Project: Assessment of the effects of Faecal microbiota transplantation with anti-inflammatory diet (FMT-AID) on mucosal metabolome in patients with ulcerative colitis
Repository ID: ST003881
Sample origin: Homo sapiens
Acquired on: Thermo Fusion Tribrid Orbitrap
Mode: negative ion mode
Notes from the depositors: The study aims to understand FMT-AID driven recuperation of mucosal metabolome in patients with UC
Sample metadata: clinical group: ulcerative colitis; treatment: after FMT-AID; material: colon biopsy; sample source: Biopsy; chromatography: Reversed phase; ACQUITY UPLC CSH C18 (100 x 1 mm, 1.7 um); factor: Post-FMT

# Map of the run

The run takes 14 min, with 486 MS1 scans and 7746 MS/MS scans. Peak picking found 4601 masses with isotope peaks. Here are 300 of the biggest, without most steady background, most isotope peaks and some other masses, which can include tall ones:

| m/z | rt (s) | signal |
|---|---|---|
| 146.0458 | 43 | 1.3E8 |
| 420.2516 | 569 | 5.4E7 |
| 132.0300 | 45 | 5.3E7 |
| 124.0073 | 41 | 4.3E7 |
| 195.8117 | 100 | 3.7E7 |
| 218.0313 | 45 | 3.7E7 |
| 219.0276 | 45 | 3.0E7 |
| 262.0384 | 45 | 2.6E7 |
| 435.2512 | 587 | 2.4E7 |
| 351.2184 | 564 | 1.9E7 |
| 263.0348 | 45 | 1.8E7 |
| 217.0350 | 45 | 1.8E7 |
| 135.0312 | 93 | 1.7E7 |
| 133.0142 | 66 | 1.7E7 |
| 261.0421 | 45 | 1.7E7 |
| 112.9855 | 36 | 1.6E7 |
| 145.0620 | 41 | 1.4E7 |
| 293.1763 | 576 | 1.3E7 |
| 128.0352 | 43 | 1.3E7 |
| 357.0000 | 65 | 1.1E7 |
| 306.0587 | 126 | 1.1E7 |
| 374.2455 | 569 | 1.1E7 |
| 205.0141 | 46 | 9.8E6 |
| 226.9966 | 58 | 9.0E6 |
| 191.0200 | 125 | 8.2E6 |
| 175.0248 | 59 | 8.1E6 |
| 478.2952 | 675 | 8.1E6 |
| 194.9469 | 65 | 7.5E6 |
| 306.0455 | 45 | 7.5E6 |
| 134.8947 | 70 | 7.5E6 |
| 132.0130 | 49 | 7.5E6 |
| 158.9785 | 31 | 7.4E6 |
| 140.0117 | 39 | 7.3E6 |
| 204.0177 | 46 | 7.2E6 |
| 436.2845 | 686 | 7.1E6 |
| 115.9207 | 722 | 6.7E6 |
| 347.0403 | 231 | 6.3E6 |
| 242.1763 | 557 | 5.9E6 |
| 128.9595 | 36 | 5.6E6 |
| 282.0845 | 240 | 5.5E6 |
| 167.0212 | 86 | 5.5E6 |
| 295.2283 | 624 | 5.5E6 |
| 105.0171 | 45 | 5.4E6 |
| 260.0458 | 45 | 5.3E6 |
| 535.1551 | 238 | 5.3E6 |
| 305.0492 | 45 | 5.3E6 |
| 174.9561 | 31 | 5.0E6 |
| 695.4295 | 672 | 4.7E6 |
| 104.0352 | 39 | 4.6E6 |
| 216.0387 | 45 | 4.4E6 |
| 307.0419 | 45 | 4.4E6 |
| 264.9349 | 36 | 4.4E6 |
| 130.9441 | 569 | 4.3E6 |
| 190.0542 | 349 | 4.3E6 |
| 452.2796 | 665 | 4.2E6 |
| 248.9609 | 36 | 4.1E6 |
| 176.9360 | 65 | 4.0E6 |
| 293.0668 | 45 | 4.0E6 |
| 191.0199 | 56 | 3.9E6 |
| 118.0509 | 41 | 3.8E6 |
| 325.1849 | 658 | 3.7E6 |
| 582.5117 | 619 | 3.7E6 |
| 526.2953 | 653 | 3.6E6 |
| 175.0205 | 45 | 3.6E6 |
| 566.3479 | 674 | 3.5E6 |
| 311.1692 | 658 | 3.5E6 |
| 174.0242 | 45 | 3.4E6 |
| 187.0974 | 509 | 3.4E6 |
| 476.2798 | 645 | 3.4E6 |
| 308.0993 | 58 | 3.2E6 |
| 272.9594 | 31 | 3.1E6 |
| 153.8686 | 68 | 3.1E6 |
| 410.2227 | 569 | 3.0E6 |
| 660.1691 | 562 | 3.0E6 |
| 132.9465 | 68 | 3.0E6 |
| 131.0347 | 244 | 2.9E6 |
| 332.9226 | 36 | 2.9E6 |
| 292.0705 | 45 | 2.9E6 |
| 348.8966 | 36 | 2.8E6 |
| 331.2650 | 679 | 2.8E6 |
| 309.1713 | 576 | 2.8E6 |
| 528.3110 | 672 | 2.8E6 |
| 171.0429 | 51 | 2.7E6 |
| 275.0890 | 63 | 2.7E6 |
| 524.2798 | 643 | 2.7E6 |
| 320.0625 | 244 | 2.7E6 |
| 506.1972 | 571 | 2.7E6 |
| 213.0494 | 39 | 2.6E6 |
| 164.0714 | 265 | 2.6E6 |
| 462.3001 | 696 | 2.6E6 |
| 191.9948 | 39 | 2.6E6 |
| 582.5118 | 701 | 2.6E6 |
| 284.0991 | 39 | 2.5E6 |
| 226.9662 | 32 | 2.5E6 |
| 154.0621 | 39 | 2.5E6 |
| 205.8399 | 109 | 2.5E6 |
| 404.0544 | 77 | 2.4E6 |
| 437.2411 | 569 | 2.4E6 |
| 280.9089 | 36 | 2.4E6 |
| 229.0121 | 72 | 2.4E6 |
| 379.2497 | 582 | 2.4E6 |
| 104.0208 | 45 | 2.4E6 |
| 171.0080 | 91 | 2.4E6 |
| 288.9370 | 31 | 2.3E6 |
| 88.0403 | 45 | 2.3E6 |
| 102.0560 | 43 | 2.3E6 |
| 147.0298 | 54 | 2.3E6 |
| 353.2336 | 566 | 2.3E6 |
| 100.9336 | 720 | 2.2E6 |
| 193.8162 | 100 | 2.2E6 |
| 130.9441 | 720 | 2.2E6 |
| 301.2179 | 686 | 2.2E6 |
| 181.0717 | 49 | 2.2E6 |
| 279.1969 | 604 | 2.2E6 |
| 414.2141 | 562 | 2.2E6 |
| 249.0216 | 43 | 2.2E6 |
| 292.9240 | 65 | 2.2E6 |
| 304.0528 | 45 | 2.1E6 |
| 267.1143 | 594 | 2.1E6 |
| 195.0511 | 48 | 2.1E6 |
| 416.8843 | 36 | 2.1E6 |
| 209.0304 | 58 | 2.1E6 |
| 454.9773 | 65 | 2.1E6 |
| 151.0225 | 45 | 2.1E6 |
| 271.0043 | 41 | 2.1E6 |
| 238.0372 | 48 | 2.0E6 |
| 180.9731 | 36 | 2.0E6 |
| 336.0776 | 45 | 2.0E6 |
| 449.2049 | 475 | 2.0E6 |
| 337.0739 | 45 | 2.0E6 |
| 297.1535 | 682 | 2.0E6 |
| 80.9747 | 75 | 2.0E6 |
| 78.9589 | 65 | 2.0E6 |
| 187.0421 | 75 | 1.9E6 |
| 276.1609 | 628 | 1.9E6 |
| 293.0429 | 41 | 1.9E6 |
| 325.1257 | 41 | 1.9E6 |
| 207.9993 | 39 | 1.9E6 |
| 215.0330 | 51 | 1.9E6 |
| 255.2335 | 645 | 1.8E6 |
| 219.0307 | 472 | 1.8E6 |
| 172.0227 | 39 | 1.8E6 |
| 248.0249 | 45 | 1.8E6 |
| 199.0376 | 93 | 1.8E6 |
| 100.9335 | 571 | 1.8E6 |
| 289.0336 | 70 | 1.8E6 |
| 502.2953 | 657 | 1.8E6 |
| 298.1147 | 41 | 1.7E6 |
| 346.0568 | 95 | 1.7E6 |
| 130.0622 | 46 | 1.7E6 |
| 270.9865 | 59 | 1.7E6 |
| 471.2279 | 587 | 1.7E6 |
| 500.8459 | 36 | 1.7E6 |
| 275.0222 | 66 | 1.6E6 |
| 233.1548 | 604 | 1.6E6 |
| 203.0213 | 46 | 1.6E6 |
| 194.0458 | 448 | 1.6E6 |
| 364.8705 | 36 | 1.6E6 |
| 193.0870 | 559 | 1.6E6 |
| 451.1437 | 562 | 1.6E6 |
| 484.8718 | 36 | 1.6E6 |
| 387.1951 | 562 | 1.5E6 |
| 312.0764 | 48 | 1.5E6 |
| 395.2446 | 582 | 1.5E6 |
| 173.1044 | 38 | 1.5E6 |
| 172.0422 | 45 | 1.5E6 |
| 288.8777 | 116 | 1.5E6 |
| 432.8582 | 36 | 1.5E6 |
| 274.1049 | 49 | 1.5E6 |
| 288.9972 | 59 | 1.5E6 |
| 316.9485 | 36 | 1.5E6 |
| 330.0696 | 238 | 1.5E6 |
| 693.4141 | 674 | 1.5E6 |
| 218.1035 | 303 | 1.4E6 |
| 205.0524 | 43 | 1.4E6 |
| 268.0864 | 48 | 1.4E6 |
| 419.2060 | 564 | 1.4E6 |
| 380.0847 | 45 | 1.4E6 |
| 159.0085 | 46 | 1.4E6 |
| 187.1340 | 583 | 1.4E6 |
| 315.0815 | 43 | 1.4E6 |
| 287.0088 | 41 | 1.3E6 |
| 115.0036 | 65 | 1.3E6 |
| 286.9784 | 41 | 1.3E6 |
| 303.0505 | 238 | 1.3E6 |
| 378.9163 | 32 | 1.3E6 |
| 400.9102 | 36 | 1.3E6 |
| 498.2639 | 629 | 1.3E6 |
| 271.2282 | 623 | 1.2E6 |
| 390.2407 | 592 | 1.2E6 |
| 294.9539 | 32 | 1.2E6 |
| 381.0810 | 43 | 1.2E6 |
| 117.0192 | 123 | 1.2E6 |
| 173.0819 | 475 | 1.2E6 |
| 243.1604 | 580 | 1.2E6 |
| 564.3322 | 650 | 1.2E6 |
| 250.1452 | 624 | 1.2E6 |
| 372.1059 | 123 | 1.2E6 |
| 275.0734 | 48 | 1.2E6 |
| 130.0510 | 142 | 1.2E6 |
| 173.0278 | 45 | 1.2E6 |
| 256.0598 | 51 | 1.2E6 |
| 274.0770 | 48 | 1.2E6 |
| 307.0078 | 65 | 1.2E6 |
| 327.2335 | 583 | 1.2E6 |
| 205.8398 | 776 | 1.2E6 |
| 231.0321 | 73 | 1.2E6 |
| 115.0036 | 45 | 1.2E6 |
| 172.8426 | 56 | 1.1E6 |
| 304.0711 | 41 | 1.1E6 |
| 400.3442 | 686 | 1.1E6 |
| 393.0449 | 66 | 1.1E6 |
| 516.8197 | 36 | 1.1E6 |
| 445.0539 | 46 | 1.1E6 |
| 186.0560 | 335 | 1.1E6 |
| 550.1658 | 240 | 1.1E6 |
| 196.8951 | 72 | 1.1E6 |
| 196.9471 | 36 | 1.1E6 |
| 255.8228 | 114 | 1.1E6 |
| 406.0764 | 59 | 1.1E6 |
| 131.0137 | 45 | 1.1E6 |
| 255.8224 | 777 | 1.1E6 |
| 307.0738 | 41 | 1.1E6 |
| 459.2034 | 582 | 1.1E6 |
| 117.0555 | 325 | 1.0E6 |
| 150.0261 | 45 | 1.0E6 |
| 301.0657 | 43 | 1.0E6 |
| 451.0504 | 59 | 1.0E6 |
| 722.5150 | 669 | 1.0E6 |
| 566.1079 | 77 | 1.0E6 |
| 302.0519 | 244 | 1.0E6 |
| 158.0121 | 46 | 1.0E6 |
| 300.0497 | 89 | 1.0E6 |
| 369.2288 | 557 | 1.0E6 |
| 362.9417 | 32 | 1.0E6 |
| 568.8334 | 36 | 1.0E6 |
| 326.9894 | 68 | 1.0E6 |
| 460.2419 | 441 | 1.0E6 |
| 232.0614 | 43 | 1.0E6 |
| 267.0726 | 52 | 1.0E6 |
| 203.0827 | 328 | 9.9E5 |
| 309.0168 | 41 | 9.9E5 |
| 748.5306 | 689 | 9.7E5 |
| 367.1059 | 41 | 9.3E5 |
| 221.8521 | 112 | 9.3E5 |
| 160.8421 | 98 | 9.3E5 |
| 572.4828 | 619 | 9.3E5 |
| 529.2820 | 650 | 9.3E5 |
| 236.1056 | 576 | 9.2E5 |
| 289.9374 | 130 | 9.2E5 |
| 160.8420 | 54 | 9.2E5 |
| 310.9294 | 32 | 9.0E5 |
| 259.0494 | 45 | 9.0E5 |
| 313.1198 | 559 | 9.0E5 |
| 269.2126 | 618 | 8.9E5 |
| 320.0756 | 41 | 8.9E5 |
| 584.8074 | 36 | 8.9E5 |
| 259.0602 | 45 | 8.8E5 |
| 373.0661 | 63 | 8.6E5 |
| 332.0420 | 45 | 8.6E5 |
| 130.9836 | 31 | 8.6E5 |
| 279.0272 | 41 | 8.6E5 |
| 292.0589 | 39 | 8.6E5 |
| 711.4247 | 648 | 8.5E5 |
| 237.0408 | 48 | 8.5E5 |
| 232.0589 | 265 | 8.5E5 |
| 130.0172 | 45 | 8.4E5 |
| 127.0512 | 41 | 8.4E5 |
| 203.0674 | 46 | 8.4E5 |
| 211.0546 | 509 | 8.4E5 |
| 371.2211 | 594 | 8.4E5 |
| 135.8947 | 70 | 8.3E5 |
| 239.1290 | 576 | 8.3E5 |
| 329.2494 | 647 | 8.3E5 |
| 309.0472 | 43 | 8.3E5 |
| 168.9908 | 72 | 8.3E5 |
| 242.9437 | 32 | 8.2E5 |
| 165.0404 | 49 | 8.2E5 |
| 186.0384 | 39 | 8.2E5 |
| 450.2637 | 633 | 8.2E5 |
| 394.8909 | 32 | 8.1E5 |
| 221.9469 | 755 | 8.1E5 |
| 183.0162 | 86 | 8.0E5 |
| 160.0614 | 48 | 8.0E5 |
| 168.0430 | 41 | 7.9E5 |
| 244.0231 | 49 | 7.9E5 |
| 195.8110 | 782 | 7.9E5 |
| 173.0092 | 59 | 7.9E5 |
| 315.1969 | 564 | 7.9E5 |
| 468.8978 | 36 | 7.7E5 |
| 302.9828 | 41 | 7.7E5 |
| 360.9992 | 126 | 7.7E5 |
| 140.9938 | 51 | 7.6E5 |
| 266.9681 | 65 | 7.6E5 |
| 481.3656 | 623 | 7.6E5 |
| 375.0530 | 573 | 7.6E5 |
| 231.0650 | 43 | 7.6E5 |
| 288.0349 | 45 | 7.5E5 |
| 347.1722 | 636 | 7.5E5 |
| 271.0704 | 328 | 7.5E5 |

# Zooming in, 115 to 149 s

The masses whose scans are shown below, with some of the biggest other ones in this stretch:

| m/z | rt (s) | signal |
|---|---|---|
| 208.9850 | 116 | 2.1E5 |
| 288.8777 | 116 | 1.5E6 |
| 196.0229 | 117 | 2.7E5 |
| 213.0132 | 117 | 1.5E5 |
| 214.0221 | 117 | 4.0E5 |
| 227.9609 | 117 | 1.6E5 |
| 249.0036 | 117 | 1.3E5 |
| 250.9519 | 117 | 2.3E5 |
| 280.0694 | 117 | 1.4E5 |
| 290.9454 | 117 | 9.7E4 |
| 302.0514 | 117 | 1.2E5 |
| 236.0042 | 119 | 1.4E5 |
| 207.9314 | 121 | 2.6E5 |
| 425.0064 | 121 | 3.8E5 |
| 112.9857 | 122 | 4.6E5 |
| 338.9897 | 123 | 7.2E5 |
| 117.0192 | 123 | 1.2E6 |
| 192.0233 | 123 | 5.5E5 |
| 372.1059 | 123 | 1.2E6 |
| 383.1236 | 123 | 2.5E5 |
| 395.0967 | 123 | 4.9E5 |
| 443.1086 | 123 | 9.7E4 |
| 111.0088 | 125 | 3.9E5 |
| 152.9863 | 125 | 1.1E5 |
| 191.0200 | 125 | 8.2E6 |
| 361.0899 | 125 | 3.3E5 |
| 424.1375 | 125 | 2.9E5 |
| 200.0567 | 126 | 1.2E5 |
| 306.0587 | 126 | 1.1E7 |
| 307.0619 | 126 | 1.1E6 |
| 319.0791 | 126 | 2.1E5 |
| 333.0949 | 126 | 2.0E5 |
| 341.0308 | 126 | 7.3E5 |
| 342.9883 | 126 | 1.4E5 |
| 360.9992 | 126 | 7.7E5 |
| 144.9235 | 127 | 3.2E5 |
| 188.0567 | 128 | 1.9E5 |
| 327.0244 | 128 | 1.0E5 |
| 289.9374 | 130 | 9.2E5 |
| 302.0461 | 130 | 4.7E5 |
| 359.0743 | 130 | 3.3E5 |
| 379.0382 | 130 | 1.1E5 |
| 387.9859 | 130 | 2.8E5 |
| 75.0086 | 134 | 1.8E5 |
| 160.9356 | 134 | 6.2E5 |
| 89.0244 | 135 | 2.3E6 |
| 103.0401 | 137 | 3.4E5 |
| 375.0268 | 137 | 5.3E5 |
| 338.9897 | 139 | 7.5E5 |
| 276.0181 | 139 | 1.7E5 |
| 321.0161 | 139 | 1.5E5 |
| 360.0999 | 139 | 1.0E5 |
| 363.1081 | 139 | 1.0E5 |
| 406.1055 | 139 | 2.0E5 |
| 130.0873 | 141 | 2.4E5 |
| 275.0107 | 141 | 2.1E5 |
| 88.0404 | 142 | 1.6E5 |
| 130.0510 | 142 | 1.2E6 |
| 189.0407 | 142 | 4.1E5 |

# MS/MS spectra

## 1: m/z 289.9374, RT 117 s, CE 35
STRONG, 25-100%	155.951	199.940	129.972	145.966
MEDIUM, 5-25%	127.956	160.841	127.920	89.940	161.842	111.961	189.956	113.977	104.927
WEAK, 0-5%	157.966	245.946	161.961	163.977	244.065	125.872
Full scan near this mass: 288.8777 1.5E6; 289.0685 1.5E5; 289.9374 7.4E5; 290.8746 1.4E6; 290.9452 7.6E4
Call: Reads as inorganic or metal-containing ion. Estimated probability 0.80.

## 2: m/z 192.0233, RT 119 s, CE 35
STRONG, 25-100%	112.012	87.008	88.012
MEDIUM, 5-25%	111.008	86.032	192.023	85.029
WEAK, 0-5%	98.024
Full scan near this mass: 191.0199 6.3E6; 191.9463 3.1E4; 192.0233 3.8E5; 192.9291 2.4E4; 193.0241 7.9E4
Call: Ion formula C6H7O7-; adduct and structure open. What was isolated is the M+1 isotope of that ion.

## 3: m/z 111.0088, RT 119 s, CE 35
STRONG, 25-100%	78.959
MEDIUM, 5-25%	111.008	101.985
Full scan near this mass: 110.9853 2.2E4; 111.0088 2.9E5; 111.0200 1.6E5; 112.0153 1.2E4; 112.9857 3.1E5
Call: Tentative composition C5H3O3-. This scan alone may not settle the call. Some main peaks are unassigned, so the spectrum may be mixed.

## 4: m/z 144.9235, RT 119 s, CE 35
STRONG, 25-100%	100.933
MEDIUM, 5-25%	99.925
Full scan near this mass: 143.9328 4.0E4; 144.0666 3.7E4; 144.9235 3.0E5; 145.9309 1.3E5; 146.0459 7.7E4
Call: Reads as inorganic or metal-containing ion. Estimated probability 0.80.

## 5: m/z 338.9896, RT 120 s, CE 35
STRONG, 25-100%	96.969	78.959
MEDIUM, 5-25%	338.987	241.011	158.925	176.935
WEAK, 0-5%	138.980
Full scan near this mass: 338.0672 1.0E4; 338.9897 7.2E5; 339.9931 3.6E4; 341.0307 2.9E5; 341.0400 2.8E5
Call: Ion C6H13O12P2-, likely [M-H]- of C6H14O12P2; structure open. Estimated probability 0.99. Likely class: Organooxygen compounds.
Fragment ions:
338.987 = precursor
241.011 = C6H10O8P- (loss of H3PO4)
96.969 = H2O4P-
78.959 = O3P-

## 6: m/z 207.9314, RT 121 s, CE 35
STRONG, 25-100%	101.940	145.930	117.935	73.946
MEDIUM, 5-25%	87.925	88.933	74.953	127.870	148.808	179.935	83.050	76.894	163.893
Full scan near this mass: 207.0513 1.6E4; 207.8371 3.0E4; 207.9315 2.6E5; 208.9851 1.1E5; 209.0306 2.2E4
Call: Reads as inorganic or metal-containing ion. Estimated probability 0.80.

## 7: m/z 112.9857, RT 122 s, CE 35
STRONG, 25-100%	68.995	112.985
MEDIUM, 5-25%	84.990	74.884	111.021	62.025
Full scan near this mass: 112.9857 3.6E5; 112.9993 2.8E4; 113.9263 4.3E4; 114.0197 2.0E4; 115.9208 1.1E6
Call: Ion C2F3O2-, likely [M-H]- of C2HF3O2; structure open. Estimated probability 0.98. Likely class: Carboxylic acids and derivatives.
Candidates for C2HF3O2 [M-H]-, with the chance of each:
Trifluoroacetic acid, O=C(O)C(F)(F)F 0.41
2,2-difluoro-2-hydroxyacetyl fluoride, O=C(F)C(O)(F)F 0.20
none of these 0.39
Fragment ions:
112.985 = precursor
84.990 = CF3O- (loss of CO)
68.995 = CF3- (loss of CO2)

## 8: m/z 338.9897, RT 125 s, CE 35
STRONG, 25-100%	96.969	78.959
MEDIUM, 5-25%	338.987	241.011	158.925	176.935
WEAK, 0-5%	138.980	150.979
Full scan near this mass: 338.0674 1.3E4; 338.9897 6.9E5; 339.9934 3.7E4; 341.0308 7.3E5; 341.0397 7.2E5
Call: Ion C6H13O12P2-, likely [M-H]- of C6H14O12P2; structure open. Estimated probability 0.99. Likely class: Organooxygen compounds.
Fragment ions:
338.987 = precursor
241.011 = C6H10O8P- (loss of H3PO4)
96.969 = H2O4P-
78.959 = O3P-

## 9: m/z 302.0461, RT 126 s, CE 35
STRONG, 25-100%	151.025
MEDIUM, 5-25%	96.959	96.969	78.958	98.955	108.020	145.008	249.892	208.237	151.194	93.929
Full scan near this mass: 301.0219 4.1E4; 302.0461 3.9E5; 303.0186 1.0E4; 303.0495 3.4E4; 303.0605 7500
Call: Tentative composition C8H15NO9P-. What was isolated is the M+2 isotope of that ion.

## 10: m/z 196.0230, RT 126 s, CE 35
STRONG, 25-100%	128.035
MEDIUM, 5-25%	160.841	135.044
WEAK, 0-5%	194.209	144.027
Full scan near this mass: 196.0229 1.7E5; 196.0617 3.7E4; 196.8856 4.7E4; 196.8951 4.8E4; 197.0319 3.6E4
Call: Ion formula C6H7NNaO5-; adduct and structure open. Estimated probability 0.97. Likely class: Carboxylic acids and derivatives. This ion alone may not settle the call.
Fragment ions:
128.035 = C5H6NO3- (loss of CHNaO2)

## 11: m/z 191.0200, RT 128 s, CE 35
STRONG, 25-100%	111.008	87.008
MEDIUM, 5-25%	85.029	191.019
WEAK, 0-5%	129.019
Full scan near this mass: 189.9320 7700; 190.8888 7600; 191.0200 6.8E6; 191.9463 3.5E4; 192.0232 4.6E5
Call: Level 2: Citric acid | C6H8O7 | [M-H]- | O=C(O)CC(O)(CC(=O)O)C(=O)O.
Fragment ions:
191.019 = precursor
129.019 = C5H5O4- (loss of CH2O3)
111.008 = C5H3O3- (loss of CH4O4)
87.008 = C3H3O3- (loss of C3H4O4)
85.029 = C4H5O2- (loss of C2H2O5)

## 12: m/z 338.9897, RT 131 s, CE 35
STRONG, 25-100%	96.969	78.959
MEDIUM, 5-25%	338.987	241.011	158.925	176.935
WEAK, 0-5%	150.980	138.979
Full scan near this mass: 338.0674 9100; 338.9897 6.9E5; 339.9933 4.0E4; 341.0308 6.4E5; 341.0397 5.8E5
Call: Ion C6H13O12P2-, likely [M-H]- of C6H14O12P2; structure open. Estimated probability 0.99. Likely class: Organooxygen compounds.
Fragment ions:
338.987 = precursor
241.011 = C6H10O8P- (loss of H3PO4)
96.969 = H2O4P-
78.959 = O3P-

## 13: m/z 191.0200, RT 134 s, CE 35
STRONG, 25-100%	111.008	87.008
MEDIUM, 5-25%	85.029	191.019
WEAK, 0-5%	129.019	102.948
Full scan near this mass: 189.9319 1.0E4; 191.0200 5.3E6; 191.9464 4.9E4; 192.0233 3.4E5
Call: C6H8O7, seen as [M-H]-. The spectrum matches Citric acid, O=C(O)CC(O)(CC(=O)O)C(=O)O (MSI level 2). A positional isomer or stereoisomer could give the same spectrum.
Fragment ions:
191.019 = precursor
129.019 = C5H5O4- (loss of CH2O3)
111.008 = C5H3O3- (loss of CH4O4)
87.008 = C3H3O3- (loss of C3H4O4)
85.029 = C4H5O2- (loss of C2H2O5)

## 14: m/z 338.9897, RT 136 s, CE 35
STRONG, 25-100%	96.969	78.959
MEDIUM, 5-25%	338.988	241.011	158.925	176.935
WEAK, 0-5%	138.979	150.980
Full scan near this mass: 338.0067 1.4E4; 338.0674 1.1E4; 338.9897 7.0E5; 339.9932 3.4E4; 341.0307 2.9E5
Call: Ion C6H13O12P2-, likely [M-H]- of C6H14O12P2; structure open. Estimated probability 0.99.
Fragment ions:
338.988 = precursor
241.011 = C6H10O8P- (loss of H3PO4)
96.969 = H2O4P-
78.959 = O3P-

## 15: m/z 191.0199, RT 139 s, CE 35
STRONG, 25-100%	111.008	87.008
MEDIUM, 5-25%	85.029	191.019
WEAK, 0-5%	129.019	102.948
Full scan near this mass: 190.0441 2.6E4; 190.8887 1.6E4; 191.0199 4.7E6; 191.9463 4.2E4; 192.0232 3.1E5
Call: [M-H]- of Citric acid (C6H8O7); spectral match. O=C(O)CC(O)(CC(=O)O)C(=O)O. Compound class: Organic acids and derivatives / Carboxylic acids and derivatives.
Fragment ions:
191.019 = precursor
129.019 = C5H5O4- (loss of CH2O3)
111.008 = C5H3O3- (loss of CH4O4)
87.008 = C3H3O3- (loss of C3H4O4)
85.029 = C4H5O2- (loss of C2H2O5)

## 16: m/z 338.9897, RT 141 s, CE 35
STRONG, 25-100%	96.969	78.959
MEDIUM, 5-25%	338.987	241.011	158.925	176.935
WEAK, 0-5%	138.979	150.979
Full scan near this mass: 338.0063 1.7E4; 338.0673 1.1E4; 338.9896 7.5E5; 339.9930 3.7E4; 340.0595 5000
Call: Ion C6H13O12P2-, likely [M-H]- of C6H14O12P2; structure open. Estimated probability 0.99. Likely class: Organooxygen compounds.
Fragment ions:
338.987 = precursor
241.011 = C6H10O8P- (loss of H3PO4)
138.979 = C2H4O5P-
96.969 = H2O4P-
78.959 = O3P-

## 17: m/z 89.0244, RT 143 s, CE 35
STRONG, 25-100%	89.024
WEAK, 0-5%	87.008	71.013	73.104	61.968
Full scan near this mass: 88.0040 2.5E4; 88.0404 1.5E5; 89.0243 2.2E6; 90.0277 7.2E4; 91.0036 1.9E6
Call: Ion formula C3H5O3-; adduct and structure open.

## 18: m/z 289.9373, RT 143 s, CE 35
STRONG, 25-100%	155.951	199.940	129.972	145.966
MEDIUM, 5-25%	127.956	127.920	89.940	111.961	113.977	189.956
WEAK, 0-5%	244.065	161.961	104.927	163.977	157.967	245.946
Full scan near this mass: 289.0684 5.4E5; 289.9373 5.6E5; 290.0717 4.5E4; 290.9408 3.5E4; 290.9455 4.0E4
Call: Reads as inorganic or metal-containing ion. Estimated probability 0.80.

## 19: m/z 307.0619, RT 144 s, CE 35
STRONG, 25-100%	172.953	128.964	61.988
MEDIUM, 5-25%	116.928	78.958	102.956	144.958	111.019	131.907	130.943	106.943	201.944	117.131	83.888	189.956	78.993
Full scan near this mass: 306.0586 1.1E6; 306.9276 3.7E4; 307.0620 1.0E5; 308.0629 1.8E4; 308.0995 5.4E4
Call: Reads as inorganic or metal-containing ion. Estimated probability 0.80.

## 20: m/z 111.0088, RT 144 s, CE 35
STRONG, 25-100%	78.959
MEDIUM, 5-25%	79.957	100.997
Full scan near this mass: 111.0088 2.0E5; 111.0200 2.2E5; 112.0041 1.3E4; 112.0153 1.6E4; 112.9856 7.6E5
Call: Ion formula C5H3O3-; adduct and structure open. This scan alone may not settle the call. The spectrum may be mixed.

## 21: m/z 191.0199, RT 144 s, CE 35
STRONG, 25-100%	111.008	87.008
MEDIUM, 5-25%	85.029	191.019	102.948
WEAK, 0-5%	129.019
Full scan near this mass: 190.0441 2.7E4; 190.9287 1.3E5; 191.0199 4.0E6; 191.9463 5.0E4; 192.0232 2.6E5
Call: [M-H]- of Citric acid (C6H8O7); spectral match. C(O)(CC(=O)O)(CC(=O)O)C(=O)O.
Fragment ions:
191.019 = precursor
129.019 = C5H5O4- (loss of CH2O3)
111.008 = C5H3O3- (loss of CH4O4)
87.008 = C3H3O3- (loss of C3H4O4)
85.029 = C4H5O2- (loss of C2H2O5)

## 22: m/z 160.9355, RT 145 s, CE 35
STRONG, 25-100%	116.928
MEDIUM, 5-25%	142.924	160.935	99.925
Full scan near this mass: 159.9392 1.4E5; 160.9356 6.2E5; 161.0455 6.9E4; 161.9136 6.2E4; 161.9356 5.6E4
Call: Reads as inorganic or metal-containing ion. Estimated probability 0.80.

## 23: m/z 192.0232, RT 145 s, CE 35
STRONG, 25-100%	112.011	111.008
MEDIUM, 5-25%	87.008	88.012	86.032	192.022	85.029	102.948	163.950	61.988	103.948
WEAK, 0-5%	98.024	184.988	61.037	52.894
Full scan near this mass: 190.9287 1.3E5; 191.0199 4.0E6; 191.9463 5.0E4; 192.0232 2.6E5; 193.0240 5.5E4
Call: Tentative composition C6H7O7-. What was isolated is the M+1 isotope of that ion.

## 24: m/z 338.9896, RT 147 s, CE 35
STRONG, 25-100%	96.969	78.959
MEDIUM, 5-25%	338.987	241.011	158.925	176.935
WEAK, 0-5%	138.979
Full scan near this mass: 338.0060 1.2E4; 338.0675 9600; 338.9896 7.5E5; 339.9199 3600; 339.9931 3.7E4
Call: Ion C6H13O12P2-, likely [M-H]- of C6H14O12P2; structure open. Estimated probability 0.99.
Fragment ions:
338.987 = precursor
241.011 = C6H10O8P- (loss of H3PO4)
138.979 = C2H4O5P-
96.969 = H2O4P-
78.959 = O3P-

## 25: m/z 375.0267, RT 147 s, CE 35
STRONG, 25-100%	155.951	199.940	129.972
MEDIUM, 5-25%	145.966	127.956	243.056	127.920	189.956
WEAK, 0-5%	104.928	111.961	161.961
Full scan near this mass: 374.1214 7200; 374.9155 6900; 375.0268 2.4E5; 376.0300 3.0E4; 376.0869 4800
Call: Reads as inorganic or metal-containing ion. Estimated probability 0.80.

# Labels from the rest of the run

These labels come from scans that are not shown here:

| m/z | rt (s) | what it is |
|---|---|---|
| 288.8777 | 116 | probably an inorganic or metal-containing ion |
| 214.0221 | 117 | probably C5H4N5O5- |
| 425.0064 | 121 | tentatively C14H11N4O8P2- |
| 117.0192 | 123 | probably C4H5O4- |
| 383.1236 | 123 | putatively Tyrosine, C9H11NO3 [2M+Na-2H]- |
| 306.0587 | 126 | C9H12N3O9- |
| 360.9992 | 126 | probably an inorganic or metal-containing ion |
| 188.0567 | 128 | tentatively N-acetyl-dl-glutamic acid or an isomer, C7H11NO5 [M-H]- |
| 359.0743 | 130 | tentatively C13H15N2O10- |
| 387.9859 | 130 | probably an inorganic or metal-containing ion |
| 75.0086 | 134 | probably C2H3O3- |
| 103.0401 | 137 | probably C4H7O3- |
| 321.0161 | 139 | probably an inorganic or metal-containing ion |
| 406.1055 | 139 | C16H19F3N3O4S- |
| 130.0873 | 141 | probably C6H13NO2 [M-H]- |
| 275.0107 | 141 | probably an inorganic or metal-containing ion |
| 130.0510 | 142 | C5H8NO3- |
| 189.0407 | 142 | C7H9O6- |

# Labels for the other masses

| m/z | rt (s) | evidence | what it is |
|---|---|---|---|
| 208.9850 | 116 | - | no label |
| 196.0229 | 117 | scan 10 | probably C6H7NNaO5- |
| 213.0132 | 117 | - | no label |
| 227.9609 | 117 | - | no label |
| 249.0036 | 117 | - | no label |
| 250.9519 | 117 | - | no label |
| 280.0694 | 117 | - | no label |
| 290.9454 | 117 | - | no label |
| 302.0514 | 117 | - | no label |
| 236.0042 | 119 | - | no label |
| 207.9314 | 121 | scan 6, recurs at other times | probably an inorganic or metal-containing ion (perhaps background, or a peak's tail) |
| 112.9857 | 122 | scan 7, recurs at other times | probably C2HF3O2 [M-H]- (perhaps background, or a peak's tail) |
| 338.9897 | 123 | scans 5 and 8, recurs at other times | probably C6H14O12P2 [M-H]- (perhaps background, or a peak's tail) |
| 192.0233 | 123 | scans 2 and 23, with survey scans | probably an isotope peak of 191.0200 |
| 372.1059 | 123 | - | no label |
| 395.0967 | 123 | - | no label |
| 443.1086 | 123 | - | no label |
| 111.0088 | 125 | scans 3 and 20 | tentatively C5H3O3- (the spectrum may be mixed) |
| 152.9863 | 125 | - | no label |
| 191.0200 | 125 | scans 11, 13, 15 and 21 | putatively Citric acid, C6H8O7 [M-H]- |
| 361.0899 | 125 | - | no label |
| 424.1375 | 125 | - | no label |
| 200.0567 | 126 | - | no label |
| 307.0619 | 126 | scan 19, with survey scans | probably an isotope peak of 306.0587 |
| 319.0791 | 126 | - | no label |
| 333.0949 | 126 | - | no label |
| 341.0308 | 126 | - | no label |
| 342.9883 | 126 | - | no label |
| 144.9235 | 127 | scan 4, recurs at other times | probably an inorganic or metal-containing ion (perhaps background, or a peak's tail) |
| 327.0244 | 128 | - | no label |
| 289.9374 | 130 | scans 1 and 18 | probably an inorganic or metal-containing ion |
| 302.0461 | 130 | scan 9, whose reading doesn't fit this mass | no label |
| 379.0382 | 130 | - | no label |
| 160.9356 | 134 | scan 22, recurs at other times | probably an inorganic or metal-containing ion (perhaps background, or a peak's tail) |
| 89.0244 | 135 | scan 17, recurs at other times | probably C3H5O3- (perhaps background, or a peak's tail) |
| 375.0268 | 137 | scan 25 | probably an inorganic or metal-containing ion |
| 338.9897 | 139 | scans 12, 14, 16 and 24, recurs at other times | probably C6H14O12P2 [M-H]- (perhaps background, or a peak's tail) |
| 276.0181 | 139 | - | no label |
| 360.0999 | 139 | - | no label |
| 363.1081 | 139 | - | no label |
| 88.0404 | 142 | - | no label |